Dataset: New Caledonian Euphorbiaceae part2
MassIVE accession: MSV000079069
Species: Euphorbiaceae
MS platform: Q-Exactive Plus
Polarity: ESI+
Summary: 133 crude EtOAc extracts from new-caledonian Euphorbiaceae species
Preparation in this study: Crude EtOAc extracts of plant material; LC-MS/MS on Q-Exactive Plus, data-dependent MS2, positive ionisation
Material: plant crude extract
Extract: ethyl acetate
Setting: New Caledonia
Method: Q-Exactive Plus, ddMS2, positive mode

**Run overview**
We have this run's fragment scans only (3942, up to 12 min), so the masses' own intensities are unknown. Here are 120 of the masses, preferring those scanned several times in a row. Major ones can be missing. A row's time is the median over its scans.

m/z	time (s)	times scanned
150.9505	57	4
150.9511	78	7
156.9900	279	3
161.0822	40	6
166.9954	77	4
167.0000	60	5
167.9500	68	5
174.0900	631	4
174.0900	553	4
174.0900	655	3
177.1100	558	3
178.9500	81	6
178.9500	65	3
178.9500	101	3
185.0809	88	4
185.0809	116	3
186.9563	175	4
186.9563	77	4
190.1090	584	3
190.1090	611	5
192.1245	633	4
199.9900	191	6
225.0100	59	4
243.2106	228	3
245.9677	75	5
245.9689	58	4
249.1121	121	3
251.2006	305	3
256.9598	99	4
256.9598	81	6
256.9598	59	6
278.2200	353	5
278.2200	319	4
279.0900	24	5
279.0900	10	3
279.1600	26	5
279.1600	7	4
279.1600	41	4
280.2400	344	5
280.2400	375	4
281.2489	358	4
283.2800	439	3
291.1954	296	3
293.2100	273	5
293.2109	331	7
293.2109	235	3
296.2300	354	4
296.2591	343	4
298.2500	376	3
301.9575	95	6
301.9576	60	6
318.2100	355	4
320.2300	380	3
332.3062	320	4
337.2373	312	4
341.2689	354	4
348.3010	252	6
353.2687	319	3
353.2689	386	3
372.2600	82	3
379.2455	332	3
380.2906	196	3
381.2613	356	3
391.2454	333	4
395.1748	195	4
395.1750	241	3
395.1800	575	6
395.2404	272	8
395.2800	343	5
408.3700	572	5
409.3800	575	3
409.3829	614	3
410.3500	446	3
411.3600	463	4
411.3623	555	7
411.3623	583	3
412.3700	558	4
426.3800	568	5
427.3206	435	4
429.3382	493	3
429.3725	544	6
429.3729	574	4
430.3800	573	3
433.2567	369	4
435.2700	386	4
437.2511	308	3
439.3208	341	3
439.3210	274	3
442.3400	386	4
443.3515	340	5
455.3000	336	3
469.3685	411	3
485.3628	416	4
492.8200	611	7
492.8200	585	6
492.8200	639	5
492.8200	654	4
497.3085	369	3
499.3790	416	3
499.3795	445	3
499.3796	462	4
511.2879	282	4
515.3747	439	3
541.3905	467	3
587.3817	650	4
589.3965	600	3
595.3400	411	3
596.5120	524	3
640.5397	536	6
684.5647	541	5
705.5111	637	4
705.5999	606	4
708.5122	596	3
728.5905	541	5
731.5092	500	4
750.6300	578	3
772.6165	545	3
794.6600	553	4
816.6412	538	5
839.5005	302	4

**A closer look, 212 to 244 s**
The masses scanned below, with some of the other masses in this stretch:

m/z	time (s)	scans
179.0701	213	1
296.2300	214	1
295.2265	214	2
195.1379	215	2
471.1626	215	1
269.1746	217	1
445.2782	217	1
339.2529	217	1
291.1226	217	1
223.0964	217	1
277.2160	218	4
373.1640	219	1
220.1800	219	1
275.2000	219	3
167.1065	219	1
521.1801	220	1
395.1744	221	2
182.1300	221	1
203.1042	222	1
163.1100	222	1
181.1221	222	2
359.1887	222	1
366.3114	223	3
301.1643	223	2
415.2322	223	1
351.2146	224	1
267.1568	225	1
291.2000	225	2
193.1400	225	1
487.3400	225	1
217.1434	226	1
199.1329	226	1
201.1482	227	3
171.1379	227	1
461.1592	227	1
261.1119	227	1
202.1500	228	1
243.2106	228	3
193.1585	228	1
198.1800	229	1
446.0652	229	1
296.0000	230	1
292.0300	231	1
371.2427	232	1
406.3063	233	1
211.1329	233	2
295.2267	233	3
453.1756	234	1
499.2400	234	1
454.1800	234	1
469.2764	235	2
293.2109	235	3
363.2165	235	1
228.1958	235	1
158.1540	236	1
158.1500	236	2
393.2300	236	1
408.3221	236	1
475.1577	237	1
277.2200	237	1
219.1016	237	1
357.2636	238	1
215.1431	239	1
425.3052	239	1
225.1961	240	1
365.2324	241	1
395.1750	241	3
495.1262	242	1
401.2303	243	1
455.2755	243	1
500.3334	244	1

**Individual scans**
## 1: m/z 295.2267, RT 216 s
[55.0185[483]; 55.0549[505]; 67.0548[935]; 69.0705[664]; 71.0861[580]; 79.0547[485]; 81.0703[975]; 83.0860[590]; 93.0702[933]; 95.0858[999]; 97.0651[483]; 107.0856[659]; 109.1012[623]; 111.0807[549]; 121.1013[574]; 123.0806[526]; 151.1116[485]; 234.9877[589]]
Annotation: FA 18:3;O, C18H30O3, [M+H]+ (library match).
Annotated peaks:
- 151.1116 C10H15O+ (loss of C8H16O2)
- 123.0806 C8H11O+ (loss of C10H20O2)
- 109.1012 C8H13+ (loss of C10H18O3)
- 107.0856 C8H11+ (loss of C10H20O3)
- 97.0651 C6H9O+ (loss of C12H22O2)
- 95.0858 C7H11+
- 93.0702 C7H9+
- 83.0860 C6H11+
- 81.0703 C6H9+
- 79.0547 C6H7+
- 71.0861 C5H11+
- 69.0705 C5H9+
- 67.0548 C5H7+
- 55.0549 C4H7+

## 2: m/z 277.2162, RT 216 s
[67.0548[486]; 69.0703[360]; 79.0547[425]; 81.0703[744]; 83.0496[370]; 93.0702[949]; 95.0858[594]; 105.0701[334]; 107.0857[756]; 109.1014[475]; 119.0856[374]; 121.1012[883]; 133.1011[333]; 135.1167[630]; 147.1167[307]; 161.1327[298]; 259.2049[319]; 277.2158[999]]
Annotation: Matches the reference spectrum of FA 18:4: C18H28O2, ion [M+H]+.
Annotated peaks:
- 277.2158 C18H29O2+ (precursor)
- 259.2049 C18H27O+ (loss of H2O)
- 161.1327 C12H17+ (loss of C6H12O2)
- 119.0856 C9H11+ (loss of C9H18O2)
- 109.1014 C8H13+ (loss of C10H16O2)
- 107.0857 C8H11+ (loss of C10H18O2)
- 105.0701 C8H9+ (loss of C10H20O2)
- 95.0858 C7H11+ (loss of C11H18O2)
- 93.0702 C7H9+ (loss of C11H20O2)
- 81.0703 C6H9+ (loss of C12H20O2)
- 79.0547 C6H7+ (loss of C12H22O2)
- 69.0703 C5H9+
- 67.0548 C5H7+

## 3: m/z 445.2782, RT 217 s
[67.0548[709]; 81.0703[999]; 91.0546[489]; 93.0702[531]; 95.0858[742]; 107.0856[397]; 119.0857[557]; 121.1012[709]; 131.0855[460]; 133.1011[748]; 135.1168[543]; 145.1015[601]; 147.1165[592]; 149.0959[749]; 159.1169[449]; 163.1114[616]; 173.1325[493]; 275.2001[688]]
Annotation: Fragments with one fitting formula: 173.1325 C13H17+, 159.1169 C12H15+, 145.1015 C11H13+, 131.0855 C10H11+, 119.0857 C9H11+, 107.0856 C8H11+, 95.0858 C7H11+, 93.0702 C7H9+, 91.0546 C7H7+, 81.0703 C6H9+, 67.0548 C5H7+. Formula: undetermined. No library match.

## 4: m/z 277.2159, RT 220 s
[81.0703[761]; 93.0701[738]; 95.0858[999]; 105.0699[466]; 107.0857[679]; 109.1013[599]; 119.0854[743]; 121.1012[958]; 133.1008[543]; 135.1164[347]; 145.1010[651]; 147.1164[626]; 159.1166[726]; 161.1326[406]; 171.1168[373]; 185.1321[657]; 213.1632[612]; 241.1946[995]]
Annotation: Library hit: 17beta-hydroxy-5beta-estran-3-one; C18H28O2; [M+H]+; CC12CCC3C4CCC(=O)CC4CCC3C1CCC2O.
Annotated peaks:
- 241.1946 C18H25+ (loss of 2 H2O)
- 213.1632 C16H21+
- 161.1326 C12H17+ (loss of C6H12O2)
- 159.1166 C12H15+ (loss of C6H14O2)
- 145.1010 C11H13+ (loss of C7H16O2)
- 119.0854 C9H11+ (loss of C9H18O2)
- 109.1013 C8H13+ (loss of C10H16O2)
- 107.0857 C8H11+ (loss of C10H18O2)
- 105.0699 C8H9+ (loss of C10H20O2)
- 95.0858 C7H11+ (loss of C11H18O2)
- 93.0701 C7H9+ (loss of C11H20O2)
- 81.0703 C6H9+ (loss of C12H20O2)

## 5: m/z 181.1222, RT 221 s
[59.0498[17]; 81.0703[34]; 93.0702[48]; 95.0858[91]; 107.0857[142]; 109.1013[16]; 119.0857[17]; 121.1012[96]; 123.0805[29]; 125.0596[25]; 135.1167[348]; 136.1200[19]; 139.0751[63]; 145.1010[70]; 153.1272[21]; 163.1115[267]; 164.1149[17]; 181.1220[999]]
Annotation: [M+H]+, C11H16O2, CC1(C)CCCC2(C)OC(=O)C=C12, Dihydroactinidiolide [level 2] No standard was run, so an isomer is possible. Class: Organoheterocyclic compounds / Benzofurans.
Annotated peaks:
- 181.1220 C11H17O2+ (precursor)
- 163.1115 C11H15O+ (loss of H2O)
- 153.1272 C10H17O+ (loss of CO)
- 145.1010 C11H13+ (loss of 2 H2O)
- 139.0751 C8H11O2+ (loss of C3H6)
- 125.0596 C7H9O2+ (loss of C4H8)
- 123.0805 C8H11O+ (loss of C3H6O)
- 119.0857 C9H11+ (loss of C2H6O2)
- 109.1013 C8H13+ (loss of C3H4O2)
- 107.0857 C8H11+ (loss of C3H6O2)
- 95.0858 C7H11+ (loss of C4H6O2)
- 93.0702 C7H9+ (loss of C4H8O2)
- 81.0703 C6H9+ (loss of C5H8O2)
- 59.0498 C3H7O+ (loss of C8H10O)

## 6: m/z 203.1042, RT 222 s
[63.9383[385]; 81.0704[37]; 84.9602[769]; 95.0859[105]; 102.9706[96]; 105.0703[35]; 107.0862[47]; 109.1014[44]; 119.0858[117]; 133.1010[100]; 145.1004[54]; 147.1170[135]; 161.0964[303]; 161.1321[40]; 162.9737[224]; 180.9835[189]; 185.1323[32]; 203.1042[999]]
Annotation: Appears at about the same time as scan 5, and the two masses fit one molecule, C11H16O2, as [M+H]+ there and [M+Na]+ here. Going by this scan only: Fragments with one fitting formula: 119.0858 C9H11+, 109.1014 C8H13+, 107.0862 C8H11+, 95.0859 C7H11+. Formula: undetermined. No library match.

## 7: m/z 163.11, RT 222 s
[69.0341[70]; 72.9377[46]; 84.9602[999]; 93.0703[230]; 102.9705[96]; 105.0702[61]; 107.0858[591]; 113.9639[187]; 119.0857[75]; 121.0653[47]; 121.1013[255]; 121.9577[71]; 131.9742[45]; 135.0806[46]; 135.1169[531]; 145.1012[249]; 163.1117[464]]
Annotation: Appears at about the same time as scan 5, and the two masses fit one molecule, C11H16O2, as [M+H]+ there and [M+H-H2O]+ here. From this scan alone: Fragments with one fitting formula: 145.1012 C11H13+, 119.0857 C9H11+, 107.0858 C8H11+, 105.0702 C8H9+, 93.0703 C7H9+, 69.0341 C4H5O+. Formula: undetermined. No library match.

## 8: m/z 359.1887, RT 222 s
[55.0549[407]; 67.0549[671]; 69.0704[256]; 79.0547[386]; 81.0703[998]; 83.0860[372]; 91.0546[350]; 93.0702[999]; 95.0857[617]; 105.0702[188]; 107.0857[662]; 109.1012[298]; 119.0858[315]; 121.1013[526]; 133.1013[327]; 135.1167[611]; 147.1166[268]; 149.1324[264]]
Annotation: Fragments with one fitting formula: 119.0858 C9H11+, 109.1012 C8H13+, 107.0857 C8H11+, 105.0702 C8H9+, 95.0857 C7H11+, 93.0702 C7H9+, 91.0546 C7H7+, 83.0860 C6H11+, 81.0703 C6H9+, 79.0547 C6H7+, 69.0704 C5H9+, 67.0549 C5H7+, 55.0549 C4H7+. Formula: undetermined. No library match.

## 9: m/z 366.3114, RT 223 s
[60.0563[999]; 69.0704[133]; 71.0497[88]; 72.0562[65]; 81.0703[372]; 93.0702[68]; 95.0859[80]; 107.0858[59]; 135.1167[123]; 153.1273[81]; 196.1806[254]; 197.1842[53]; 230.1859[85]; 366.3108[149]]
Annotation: Fragments with one fitting formula: 107.0858 C8H11+, 95.0859 C7H11+, 93.0702 C7H9+, 81.0703 C6H9+, 71.0497 C4H7O+, 69.0704 C5H9+. Formula: undetermined. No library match.

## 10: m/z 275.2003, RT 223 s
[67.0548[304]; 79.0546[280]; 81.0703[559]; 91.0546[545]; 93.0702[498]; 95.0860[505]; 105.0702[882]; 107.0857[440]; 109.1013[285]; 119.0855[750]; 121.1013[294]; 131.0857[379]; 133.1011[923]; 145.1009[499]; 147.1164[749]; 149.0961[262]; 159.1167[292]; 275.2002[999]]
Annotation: [M+H-H2O]+ of FA 18:4;O, C18H28O3; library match, given at the level the spectrum supports. The places of the oxygens and of any double bond are not determined. Class: fatty acid.
Annotated peaks:
- 275.2002 C18H27O2+ (precursor)
- 159.1167 C12H15+ (loss of C6H12O2)
- 149.0961 C10H13O+ (loss of C8H14O)
- 145.1009 C11H13+ (loss of C7H14O2)
- 131.0857 C10H11+ (loss of C8H16O2)
- 119.0855 C9H11+ (loss of C9H16O2)
- 109.1013 C8H13+ (loss of C10H14O2)
- 107.0857 C8H11+ (loss of C10H16O2)
- 105.0702 C8H9+ (loss of C10H18O2)
- 95.0860 C7H11+ (loss of C11H16O2)
- 93.0702 C7H9+ (loss of C11H18O2)
- 91.0546 C7H7+ (loss of C11H20O2)
- 81.0703 C6H9+ (loss of C12H18O2)
- 79.0546 C6H7+ (loss of C12H20O2)
- 67.0548 C5H7+

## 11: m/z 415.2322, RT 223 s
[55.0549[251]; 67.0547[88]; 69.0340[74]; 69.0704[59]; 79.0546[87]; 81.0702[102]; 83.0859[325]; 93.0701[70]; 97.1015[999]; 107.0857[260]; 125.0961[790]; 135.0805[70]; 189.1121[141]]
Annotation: Fragments with one fitting formula: 107.0857 C8H11+, 97.1015 C7H13+, 93.0701 C7H9+, 83.0859 C6H11+, 81.0702 C6H9+, 79.0546 C6H7+, 69.0704 C5H9+, 69.0340 C4H5O+, 67.0547 C5H7+, 55.0549 C4H7+. Formula: undetermined. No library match.

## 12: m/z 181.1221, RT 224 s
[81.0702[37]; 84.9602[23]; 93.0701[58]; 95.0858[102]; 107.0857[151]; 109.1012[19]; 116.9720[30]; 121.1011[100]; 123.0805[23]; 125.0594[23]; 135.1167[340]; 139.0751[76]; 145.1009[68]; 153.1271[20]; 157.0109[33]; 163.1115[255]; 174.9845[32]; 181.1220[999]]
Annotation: Dihydroactinidiolide, C11H16O2, [M+H]+, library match (level 2). SMILES CC1(C)CCCC2(C)OC(=O)C=C12.
Annotated peaks:
- 181.1220 C11H17O2+ (precursor)
- 163.1115 C11H15O+ (loss of H2O)
- 153.1271 C10H17O+ (loss of CO)
- 145.1009 C11H13+ (loss of 2 H2O)
- 139.0751 C8H11O2+ (loss of C3H6)
- 125.0594 C7H9O2+ (loss of C4H8)
- 123.0805 C8H11O+ (loss of C3H6O)
- 109.1012 C8H13+ (loss of C3H4O2)
- 107.0857 C8H11+ (loss of C3H6O2)
- 95.0858 C7H11+ (loss of C4H6O2)
- 93.0701 C7H9+ (loss of C4H8O2)
- 81.0702 C6H9+ (loss of C5H8O2)

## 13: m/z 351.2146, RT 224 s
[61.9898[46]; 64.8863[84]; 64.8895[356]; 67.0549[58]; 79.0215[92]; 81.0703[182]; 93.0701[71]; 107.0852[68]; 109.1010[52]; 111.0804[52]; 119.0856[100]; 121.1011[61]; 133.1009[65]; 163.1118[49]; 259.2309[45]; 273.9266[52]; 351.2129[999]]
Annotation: Fragments with one fitting formula: 119.0856 C9H11+, 109.1010 C8H13+, 107.0852 C8H11+, 93.0701 C7H9+, 81.0703 C6H9+, 67.0549 C5H7+. Formula: undetermined. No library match.

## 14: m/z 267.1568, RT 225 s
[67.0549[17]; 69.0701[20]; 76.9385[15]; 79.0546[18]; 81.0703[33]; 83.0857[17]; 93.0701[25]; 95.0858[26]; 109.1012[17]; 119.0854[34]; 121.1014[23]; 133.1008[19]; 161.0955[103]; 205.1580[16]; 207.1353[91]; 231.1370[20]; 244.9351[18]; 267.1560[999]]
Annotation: Fragments with one fitting formula: 109.1012 C8H13+, 95.0858 C7H11+, 83.0857 C6H11+, 81.0703 C6H9+, 69.0701 C5H9+, 67.0549 C5H7+. Formula: undetermined. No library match.

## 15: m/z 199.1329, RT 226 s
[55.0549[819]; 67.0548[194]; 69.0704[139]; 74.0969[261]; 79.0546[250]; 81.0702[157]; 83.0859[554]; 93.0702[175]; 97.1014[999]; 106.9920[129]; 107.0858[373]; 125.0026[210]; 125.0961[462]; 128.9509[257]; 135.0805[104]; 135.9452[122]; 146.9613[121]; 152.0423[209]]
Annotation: Fragments with one fitting formula: 107.0858 C8H11+, 97.1014 C7H13+, 93.0702 C7H9+, 83.0859 C6H11+, 81.0702 C6H9+, 79.0546 C6H7+, 74.0969 C4H12N+, 69.0704 C5H9+, 67.0548 C5H7+, 55.0549 C4H7+. Formula: undetermined. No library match.

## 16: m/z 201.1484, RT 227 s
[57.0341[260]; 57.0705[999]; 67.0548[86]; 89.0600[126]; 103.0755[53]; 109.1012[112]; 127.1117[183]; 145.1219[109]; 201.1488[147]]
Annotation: Fragments with one fitting formula: 109.1012 C8H13+, 89.0600 C4H9O2+, 67.0548 C5H7+, 57.0705 C4H9+, 57.0341 C3H5O+. Formula: undetermined. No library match.

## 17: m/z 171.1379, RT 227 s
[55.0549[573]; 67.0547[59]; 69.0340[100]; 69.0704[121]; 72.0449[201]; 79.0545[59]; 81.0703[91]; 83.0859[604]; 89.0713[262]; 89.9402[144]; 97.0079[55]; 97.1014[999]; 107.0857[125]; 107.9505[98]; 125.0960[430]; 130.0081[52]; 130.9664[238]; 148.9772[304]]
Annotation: Fragments with one fitting formula: 97.1014 C7H13+, 83.0859 C6H11+, 81.0703 C6H9+, 69.0704 C5H9+, 69.0340 C4H5O+, 67.0547 C5H7+, 55.0549 C4H7+. Formula: undetermined. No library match.

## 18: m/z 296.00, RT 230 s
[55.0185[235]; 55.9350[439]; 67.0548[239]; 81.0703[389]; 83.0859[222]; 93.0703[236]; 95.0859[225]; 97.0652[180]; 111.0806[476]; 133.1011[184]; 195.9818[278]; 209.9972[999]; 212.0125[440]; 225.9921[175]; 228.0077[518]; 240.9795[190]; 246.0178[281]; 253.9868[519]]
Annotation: Reads as iron adduct ion (FeC12H11NO3Na+). Estimated probability 0.80.

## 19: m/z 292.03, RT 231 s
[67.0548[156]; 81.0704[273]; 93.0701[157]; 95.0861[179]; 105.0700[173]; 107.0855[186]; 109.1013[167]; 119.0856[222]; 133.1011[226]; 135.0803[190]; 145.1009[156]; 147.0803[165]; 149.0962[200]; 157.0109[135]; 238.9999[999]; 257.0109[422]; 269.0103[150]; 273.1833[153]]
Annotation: Fragments with one fitting formula: 81.0704 C6H9+, 67.0548 C5H7+. Formula: undetermined. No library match.

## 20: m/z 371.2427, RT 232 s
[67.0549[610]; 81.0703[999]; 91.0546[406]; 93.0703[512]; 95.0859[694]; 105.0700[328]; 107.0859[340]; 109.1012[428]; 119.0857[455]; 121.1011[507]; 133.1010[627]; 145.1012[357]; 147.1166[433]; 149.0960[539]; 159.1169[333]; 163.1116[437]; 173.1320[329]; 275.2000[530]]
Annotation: Fragments with one fitting formula: 159.1169 C12H15+, 145.1012 C11H13+, 119.0857 C9H11+, 109.1012 C8H13+, 107.0859 C8H11+, 105.0700 C8H9+, 95.0859 C7H11+, 93.0703 C7H9+, 91.0546 C7H7+, 81.0703 C6H9+, 67.0549 C5H7+. Formula: undetermined. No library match.

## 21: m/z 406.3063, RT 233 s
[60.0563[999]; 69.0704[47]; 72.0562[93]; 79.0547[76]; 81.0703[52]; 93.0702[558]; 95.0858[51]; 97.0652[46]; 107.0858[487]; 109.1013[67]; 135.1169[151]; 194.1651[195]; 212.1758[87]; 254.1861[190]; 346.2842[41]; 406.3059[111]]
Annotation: Fragments with one fitting formula: 109.1013 C8H13+, 107.0858 C8H11+, 95.0858 C7H11+, 93.0702 C7H9+, 81.0703 C6H9+, 79.0547 C6H7+. Formula: undetermined. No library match.

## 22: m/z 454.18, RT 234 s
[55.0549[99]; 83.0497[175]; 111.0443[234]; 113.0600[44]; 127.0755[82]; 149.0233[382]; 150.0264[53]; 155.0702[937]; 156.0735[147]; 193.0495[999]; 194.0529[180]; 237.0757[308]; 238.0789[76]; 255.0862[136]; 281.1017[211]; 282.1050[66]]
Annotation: C22H29O10+; most likely C22H28O10 as [M+H]+. No structure assigned. What was isolated is the M+1 isotope of that ion. Estimated probability 0.70.

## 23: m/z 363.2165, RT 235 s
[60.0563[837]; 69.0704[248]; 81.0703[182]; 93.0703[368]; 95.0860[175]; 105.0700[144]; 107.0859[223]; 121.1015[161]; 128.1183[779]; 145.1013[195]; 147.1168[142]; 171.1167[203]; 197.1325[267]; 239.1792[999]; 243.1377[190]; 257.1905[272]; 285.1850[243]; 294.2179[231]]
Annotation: Fragments with one fitting formula: 171.1167 C13H15+, 145.1013 C11H13+, 128.1183 C6H14N3+, 107.0859 C8H11+, 105.0700 C8H9+, 95.0860 C7H11+, 93.0703 C7H9+, 81.0703 C6H9+, 69.0704 C5H9+. Formula: undetermined. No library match.

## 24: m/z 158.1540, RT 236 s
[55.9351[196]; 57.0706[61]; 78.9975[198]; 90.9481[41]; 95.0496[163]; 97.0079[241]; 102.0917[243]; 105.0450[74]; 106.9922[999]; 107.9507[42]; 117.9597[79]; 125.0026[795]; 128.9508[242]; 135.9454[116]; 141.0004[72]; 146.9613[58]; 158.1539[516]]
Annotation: Fragments with one fitting formula: 57.0706 C4H9+. Formula: undetermined. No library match.

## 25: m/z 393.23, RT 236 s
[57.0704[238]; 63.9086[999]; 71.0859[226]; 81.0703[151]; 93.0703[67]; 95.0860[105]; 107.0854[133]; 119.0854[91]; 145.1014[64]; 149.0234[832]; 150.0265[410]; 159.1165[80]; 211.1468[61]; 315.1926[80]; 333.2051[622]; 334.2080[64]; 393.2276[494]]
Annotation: Fragments with one fitting formula: 159.1165 C12H15+, 145.1014 C11H13+, 119.0854 C9H11+, 107.0854 C8H11+, 95.0860 C7H11+, 93.0703 C7H9+, 81.0703 C6H9+, 71.0859 C5H11+, 57.0704 C4H9+. Formula: undetermined. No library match.

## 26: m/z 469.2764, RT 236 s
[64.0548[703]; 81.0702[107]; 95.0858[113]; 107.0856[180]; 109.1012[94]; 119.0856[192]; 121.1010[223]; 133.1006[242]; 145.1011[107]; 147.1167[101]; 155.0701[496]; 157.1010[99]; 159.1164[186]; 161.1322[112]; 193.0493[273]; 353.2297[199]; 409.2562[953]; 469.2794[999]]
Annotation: Fragments with one fitting formula: 161.1322 C12H17+, 159.1164 C12H15+, 157.1010 C12H13+, 145.1011 C11H13+, 119.0856 C9H11+, 109.1012 C8H13+, 107.0856 C8H11+, 95.0858 C7H11+, 81.0702 C6H9+. Formula: undetermined. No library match.

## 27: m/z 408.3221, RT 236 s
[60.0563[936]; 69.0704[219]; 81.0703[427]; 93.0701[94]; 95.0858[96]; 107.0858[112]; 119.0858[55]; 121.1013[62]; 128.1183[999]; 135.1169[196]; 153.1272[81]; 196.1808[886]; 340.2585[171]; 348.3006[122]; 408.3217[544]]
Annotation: Fragments with one fitting formula: 128.1183 C6H14N3+, 119.0858 C9H11+, 107.0858 C8H11+, 95.0858 C7H11+, 93.0701 C7H9+, 81.0703 C6H9+, 69.0704 C5H9+. Formula: undetermined. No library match.

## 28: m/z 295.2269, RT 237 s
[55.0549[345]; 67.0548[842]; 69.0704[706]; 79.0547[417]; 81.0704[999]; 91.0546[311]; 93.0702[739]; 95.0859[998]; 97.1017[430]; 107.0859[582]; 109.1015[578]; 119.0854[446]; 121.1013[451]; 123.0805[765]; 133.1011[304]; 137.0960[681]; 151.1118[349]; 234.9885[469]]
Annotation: Lipid FA 18:3;O (C18H30O3, [M+H]+), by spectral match.
Annotated peaks:
- 151.1118 C10H15O+ (loss of C8H16O2)
- 137.0960 C9H13O+ (loss of C9H18O2)
- 123.0805 C8H11O+ (loss of C10H20O2)
- 119.0854 C9H11+ (loss of C9H20O3)
- 109.1015 C8H13+ (loss of C10H18O3)
- 107.0859 C8H11+ (loss of C10H20O3)
- 97.1017 C7H13+ (loss of C11H18O3)
- 95.0859 C7H11+
- 93.0702 C7H9+
- 91.0546 C7H7+
- 81.0704 C6H9+
- 79.0547 C6H7+
- 69.0704 C5H9+
- 67.0548 C5H7+
- 55.0549 C4H7+

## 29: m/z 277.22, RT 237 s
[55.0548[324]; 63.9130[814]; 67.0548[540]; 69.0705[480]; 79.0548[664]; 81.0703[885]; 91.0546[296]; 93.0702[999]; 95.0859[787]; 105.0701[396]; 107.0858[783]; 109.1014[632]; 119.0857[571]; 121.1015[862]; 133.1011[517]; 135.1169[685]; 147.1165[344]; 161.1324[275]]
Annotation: Fragments with one fitting formula: 69.0705 C5H9+, 67.0548 C5H7+, 55.0548 C4H7+. Formula: undetermined. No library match.

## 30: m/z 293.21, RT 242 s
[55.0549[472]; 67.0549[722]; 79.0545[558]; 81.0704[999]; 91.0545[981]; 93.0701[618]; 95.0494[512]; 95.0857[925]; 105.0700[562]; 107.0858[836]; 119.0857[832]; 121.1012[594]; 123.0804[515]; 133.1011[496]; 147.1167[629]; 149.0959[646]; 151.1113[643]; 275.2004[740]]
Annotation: [M+H-H2O]+ of FA 18:3;O2, C18H30O4; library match, given at the level the spectrum supports.
Annotated peaks:
- 275.2004 C18H27O2+ (loss of H2O)
- 151.1113 C10H15O+ (loss of C8H14O2)
- 149.0959 C10H13O+ (loss of C8H16O2)
- 123.0804 C8H11O+ (loss of C10H18O2)
- 119.0857 C9H11+ (loss of C9H18O3)
- 107.0858 C8H11+ (loss of C10H18O3)
- 105.0700 C8H9+ (loss of C10H20O3)
- 95.0857 C7H11+ (loss of C11H18O3)
- 95.0494 C6H7O+ (loss of C12H22O2)
- 93.0701 C7H9+
- 91.0545 C7H7+
- 81.0704 C6H9+
- 79.0545 C6H7+
- 67.0549 C5H7+
- 55.0549 C4H7+

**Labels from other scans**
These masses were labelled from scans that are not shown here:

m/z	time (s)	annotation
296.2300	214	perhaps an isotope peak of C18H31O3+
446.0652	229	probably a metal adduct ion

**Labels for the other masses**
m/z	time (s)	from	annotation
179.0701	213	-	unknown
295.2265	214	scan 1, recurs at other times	putatively FA 18:3;O, C18H30O3 [M+H]+ (perhaps background, or a peak's tail)
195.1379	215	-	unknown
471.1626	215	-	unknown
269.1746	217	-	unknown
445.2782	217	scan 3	unknown
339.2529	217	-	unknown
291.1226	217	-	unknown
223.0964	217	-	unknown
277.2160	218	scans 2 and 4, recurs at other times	putatively FA 18:4, C18H28O2 [M+H]+ (perhaps background, or a peak's tail)
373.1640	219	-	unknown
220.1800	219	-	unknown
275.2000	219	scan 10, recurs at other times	putatively FA 18:4;O, C18H28O3 [M+H-H2O]+ (perhaps background, or a peak's tail)
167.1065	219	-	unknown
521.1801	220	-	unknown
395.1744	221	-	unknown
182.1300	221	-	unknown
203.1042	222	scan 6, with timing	probably [M+Na]+ of the molecule that gives 181.1221 (putatively Dihydroactinidiolide)
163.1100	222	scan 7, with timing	probably [M+H-H2O]+ of the molecule that gives 181.1221 (putatively Dihydroactinidiolide)
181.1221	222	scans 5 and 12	putatively Dihydroactinidiolide, C11H16O2 [M+H]+
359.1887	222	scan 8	unknown
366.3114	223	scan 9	unknown
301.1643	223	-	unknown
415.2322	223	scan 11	unknown
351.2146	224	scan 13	unknown
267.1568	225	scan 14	unknown
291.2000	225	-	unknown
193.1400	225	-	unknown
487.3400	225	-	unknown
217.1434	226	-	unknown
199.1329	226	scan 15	unknown
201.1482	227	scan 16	unknown
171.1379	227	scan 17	unknown
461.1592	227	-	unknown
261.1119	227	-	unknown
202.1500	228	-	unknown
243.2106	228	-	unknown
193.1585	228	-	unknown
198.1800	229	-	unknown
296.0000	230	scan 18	probably an iron adduct ion
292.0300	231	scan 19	unknown
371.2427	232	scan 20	unknown
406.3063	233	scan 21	unknown
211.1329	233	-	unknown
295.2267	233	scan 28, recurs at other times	putatively FA 18:3;O, C18H30O3 [M+H]+ (perhaps background, or a peak's tail)
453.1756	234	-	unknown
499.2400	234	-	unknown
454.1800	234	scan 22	perhaps an isotope peak of C22H29O10+
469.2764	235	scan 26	unknown
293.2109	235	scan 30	putatively FA 18:3;O2, C18H30O4 [M+H-H2O]+
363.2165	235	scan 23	unknown
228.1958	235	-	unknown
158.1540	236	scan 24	unknown
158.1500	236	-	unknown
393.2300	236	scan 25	unknown
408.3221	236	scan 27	unknown
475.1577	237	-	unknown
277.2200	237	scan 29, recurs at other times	unknown (perhaps background, or a peak's tail)
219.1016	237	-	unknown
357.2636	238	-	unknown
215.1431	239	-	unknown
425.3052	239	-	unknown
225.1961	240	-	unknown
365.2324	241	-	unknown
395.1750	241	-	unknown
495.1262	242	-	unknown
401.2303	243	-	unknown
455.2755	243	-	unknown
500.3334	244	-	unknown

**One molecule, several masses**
- At 222 s, 3 masses probably come from one molecule, putatively Dihydroactinidiolide (C11H16O2): 181.1221 [M+H]+, 203.1042 [M+Na]+ and 163.1100 [M+H-H2O]+.